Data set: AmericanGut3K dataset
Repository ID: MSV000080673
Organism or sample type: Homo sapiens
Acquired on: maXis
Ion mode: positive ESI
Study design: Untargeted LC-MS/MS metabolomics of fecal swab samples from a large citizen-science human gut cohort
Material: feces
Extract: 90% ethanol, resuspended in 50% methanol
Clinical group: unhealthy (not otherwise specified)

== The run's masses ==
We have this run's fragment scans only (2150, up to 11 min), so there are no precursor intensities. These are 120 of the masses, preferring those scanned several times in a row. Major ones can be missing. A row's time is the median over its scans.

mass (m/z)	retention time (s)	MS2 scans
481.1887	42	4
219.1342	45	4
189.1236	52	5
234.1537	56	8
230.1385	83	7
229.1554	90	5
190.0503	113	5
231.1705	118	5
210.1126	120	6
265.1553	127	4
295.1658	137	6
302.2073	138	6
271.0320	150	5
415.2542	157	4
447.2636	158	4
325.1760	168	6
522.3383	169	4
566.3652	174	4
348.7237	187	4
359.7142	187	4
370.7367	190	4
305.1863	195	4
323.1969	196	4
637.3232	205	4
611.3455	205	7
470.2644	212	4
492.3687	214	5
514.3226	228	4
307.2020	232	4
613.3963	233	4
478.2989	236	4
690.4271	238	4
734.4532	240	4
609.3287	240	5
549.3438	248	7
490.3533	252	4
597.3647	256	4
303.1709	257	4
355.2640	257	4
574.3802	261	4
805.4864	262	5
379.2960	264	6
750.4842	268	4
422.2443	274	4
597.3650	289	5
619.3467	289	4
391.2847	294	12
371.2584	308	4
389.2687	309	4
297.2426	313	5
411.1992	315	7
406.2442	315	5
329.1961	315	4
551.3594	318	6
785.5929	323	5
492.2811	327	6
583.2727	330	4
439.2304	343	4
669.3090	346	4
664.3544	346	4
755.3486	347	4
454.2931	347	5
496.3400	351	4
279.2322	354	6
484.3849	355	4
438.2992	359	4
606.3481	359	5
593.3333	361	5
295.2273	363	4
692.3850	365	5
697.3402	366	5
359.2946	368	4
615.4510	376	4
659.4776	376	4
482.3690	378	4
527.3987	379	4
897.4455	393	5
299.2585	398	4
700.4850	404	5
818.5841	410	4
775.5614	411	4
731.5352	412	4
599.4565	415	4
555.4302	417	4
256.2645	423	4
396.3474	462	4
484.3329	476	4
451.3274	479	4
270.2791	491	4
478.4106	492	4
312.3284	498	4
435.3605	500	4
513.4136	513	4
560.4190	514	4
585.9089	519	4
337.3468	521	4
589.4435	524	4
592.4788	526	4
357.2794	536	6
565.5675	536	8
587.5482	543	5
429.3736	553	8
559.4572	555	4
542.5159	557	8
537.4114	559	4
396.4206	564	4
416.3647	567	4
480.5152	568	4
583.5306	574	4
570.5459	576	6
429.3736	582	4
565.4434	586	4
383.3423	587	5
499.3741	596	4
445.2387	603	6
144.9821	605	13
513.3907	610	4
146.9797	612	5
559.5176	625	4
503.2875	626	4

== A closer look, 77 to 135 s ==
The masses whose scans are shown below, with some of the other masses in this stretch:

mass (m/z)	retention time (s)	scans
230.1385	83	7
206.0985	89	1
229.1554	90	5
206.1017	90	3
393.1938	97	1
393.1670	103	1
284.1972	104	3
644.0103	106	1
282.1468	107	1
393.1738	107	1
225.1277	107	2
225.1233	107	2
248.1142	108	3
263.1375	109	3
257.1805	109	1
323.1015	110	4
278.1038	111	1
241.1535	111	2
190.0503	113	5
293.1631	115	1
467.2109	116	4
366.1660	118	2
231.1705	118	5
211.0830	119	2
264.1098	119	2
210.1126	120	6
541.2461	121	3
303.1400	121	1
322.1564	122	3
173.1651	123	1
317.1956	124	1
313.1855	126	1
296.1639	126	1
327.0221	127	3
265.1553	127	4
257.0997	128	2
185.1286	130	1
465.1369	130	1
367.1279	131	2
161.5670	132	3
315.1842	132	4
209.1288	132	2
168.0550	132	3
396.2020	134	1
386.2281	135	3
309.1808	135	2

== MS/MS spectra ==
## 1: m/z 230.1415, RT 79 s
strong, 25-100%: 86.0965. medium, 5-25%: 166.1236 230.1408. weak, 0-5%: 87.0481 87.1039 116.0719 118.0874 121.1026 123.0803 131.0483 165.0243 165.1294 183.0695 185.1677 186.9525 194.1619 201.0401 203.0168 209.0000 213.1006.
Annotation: Low-mass fragments fit 166.1236 C10H16NO+, 86.0965 C5H12N+. Commonly read as 86.0965 (leucine or isoleucine immonium), though other structures fit. No formula scored well. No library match.

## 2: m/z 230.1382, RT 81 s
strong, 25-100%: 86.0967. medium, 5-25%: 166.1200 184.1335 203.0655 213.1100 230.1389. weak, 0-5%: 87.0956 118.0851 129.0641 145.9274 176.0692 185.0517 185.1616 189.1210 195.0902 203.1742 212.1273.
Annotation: Ion C11H20NO4+, likely [M+H]+ of C11H19NO4; structure open.
Peak formulas, by exact mass: m/z 230.1389 C11H20NO4+ precursor; m/z 184.1335 C10H18NO2+ (loss of CH2O2); m/z 86.0967 C5H12N+

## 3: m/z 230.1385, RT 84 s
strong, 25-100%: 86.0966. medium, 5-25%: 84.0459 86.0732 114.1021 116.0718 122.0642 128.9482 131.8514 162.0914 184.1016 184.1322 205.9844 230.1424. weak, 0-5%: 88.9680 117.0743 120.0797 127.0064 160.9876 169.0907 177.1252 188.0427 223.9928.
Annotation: Ion C11H20NO4+, likely [M+H]+ of C11H19NO4; structure open. This scan alone may not settle the call.
Peak formulas, by exact mass: m/z 162.0914 C10H12NO+; m/z 116.0718 C5H10NO2+; m/z 86.0966 C5H12N+

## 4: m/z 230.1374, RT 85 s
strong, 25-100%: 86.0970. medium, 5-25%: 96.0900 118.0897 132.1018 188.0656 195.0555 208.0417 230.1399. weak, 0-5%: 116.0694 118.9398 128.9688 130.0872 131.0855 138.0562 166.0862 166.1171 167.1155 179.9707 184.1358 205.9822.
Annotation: Ion C11H20NO4+, likely [M+H]+ of C11H19NO4; structure open. This scan alone may not settle the call.
Peak formulas, by exact mass: m/z 230.1399 C11H20NO4+ precursor; m/z 132.1018 C6H14NO2+ (loss of C5H6O2); m/z 131.0855 C10H11+; m/z 130.0872 C6H12NO2+; m/z 86.0970 C5H12N+

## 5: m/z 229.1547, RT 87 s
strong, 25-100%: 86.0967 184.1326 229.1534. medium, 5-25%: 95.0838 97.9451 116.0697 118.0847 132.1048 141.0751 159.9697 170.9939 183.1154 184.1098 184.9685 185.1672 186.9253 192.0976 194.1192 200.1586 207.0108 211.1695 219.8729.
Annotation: Best ion formula, uncertain: C11H21N2O3+. Likely class: Carboxylic acids and derivatives.
Peak formulas, by exact mass: m/z 229.1534 C11H21N2O3+ precursor; m/z 86.0967 C5H12N+

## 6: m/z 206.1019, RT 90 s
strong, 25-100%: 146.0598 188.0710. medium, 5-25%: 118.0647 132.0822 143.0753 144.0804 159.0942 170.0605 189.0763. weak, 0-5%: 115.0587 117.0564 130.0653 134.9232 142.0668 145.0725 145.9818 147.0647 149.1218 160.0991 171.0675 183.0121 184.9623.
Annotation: No formula scored well. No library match.

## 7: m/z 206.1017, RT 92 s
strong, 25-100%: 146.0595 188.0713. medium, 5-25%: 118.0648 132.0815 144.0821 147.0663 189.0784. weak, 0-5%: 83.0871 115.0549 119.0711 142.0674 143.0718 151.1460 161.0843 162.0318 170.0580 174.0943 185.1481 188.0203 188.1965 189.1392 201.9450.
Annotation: Low-mass fragments fit 132.0815 C9H10N+. No formula scored well. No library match.

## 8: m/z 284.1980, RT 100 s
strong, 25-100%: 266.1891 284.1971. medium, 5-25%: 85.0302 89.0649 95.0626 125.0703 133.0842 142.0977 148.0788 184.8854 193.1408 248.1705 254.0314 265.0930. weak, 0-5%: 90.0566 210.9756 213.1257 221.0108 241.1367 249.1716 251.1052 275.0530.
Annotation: Best ion formula, uncertain: C14H26N3O3+. This scan alone may not settle the call.

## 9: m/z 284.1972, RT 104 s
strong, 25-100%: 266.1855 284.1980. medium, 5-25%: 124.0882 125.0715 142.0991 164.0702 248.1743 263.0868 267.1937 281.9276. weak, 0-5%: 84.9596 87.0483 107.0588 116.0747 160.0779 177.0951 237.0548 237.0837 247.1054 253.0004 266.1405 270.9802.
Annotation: Ion C14H26N3O3+, likely [M+H]+ of C14H25N3O3; structure open.

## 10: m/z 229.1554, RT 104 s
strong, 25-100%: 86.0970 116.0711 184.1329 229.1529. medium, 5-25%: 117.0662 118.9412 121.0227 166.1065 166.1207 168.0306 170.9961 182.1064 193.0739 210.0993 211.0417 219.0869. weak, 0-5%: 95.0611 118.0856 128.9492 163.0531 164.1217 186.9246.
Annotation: Ion C11H21N2O3+, likely [M+H]+ of C11H20N2O3; structure open.
Peak formulas, by exact mass: m/z 229.1529 C11H21N2O3+ precursor; m/z 184.1329 C10H18NO2+ (loss of CH3NO); m/z 118.0856 C5H12NO2+; m/z 117.0662 C4H9N2O2+; m/z 116.0711 C5H10NO2+; m/z 95.0611 C5H7N2+; m/z 86.0970 C5H12N+

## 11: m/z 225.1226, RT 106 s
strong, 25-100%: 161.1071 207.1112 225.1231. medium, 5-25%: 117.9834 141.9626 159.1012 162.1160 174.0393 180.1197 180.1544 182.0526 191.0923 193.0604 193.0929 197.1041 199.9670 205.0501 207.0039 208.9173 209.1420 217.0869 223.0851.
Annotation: The ion is C11H17N2O3+. This scan alone may not settle the call.

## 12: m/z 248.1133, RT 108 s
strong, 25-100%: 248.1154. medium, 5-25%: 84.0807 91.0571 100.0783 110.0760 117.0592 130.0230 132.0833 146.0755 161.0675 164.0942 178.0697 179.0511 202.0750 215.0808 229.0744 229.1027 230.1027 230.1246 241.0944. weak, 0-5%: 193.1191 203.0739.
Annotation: Precursor loses H2O to 230.1027. Low-mass fragments fit 84.0807 C5H10N+. Commonly read as 84.0807 (lysine or pipecolate immonium), though other structures fit. No formula scored well. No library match.

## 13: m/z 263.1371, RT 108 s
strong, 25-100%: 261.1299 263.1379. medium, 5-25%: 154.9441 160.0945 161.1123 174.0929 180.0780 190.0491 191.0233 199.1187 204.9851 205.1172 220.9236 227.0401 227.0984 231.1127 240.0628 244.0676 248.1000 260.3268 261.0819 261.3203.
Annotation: Best ion formula, uncertain: C12H20N2NaO3+. This ion alone may not settle the call.

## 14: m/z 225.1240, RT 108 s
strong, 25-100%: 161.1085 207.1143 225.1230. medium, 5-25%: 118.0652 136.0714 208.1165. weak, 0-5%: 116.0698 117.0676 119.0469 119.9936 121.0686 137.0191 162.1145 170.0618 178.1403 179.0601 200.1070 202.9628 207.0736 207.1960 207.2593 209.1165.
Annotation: Ion C11H17N2O3+, likely [M+H]+ of C11H16N2O3; structure open. This scan alone may not settle the call.
Peak formulas, by exact mass: m/z 225.1230 C11H17N2O3+ precursor; m/z 207.1143 C11H15N2O2+ (loss of H2O); m/z 161.1085 C10H13N2+ (loss of CH2O2 + H2O); m/z 118.0652 C8H8N+

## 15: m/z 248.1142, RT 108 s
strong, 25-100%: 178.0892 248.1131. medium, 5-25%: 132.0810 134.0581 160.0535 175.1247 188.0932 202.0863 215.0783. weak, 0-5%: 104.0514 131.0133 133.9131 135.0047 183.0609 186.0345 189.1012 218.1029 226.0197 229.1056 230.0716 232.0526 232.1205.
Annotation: Precursor loses CH2O to 218.1029, C2H4O2 to 188.0932. Low-mass fragments fit 132.0810 C9H10N+. No formula scored well. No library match.

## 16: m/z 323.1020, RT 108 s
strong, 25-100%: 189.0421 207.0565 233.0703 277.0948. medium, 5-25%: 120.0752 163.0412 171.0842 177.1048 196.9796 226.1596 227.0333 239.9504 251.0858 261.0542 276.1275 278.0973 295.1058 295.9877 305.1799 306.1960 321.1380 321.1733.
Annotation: Best ion formula, uncertain: C18H15N2O4+. This scan alone may not settle the call.

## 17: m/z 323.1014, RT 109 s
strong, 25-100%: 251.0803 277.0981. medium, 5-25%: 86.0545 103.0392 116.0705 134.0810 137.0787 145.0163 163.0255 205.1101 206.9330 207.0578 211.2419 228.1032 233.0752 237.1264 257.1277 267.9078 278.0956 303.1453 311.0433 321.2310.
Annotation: Ion C18H15N2O4+, likely [M+H]+ of C18H14N2O4; structure open. This scan alone may not settle the call.
Peak formulas, by exact mass: m/z 277.0981 C17H13N2O2+ (loss of CH2O2); m/z 103.0392 C4H7O3+

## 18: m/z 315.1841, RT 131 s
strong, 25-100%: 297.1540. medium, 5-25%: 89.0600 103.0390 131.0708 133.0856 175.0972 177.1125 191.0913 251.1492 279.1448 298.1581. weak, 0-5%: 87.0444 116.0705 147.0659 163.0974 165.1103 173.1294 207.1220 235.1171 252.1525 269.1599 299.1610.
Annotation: Probably not a sample metabolite as such: magnesium adduct ion, MgC15H31O3S+.

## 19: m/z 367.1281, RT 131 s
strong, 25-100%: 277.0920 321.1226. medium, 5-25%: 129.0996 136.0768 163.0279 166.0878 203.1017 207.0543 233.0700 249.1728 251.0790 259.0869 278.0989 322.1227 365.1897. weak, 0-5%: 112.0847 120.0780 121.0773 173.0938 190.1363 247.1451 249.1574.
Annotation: Ion C20H19N2O5+, likely [M+H]+ of C20H18N2O5; structure open. This scan alone may not settle the call.
Peak formulas, by exact mass: m/z 321.1226 C19H17N2O3+ (loss of CH2O2); m/z 259.0869 C17H11N2O+; m/z 251.0790 C12H13NO5+•; m/z 233.0700 C12H11NO4+•; m/z 136.0768 C8H10NO+

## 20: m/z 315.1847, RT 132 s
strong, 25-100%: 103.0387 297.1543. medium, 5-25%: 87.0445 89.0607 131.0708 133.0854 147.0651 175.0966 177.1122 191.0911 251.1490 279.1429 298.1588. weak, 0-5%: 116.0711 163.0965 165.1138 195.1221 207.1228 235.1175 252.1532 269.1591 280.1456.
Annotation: Probably not a sample metabolite as such: magnesium adduct ion, MgC15H31O3S+.

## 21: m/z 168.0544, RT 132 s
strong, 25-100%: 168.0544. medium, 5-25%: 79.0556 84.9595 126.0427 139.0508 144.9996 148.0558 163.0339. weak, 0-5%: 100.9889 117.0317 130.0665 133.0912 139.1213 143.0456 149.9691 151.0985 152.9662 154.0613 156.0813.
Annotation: Low-mass fragments fit 139.0508 C6H7N2O2+. No formula scored well. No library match.

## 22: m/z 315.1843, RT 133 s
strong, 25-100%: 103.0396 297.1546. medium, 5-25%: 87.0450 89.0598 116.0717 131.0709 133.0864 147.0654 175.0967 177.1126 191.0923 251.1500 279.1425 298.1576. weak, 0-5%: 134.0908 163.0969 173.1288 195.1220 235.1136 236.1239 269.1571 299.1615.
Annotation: Probably not a sample metabolite as such: magnesium adduct ion, MgC15H31O3S+.

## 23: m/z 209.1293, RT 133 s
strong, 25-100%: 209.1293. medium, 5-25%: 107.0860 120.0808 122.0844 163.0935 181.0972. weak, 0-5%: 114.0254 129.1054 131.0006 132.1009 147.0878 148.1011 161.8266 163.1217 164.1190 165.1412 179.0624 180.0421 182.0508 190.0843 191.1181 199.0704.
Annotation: Best ion formula, uncertain: C11H17N2O2+. This scan alone may not settle the call.

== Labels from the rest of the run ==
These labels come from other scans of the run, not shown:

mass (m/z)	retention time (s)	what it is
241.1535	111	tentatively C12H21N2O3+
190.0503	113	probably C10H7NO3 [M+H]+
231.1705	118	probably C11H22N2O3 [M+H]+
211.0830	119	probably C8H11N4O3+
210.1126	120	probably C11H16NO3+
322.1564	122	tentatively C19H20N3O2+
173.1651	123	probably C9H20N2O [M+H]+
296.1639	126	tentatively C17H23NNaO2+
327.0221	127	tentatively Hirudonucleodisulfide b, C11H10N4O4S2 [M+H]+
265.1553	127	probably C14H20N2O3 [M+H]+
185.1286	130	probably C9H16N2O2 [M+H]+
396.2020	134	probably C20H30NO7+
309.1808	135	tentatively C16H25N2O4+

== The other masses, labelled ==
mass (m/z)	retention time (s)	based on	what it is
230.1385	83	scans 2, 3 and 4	probably C11H19NO4 [M+H]+
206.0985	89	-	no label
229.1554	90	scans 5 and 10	probably C11H20N2O3 [M+H]+
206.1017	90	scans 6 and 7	no label
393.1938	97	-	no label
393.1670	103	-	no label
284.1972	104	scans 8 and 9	probably C14H25N3O3 [M+H]+
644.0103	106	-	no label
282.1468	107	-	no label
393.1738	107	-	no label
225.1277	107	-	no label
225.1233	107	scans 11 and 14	probably C11H16N2O3 [M+H]+
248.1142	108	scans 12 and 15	no label
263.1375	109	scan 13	tentatively C12H20N2NaO3+
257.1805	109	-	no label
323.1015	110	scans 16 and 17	probably C18H14N2O4 [M+H]+
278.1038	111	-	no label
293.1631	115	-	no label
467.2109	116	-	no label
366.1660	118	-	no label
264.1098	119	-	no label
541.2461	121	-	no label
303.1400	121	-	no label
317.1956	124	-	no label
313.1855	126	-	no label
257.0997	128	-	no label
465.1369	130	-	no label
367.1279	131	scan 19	probably C20H18N2O5 [M+H]+
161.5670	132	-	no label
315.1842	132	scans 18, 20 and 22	probably a magnesium adduct ion
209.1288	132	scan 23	tentatively C11H17N2O2+
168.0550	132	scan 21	no label
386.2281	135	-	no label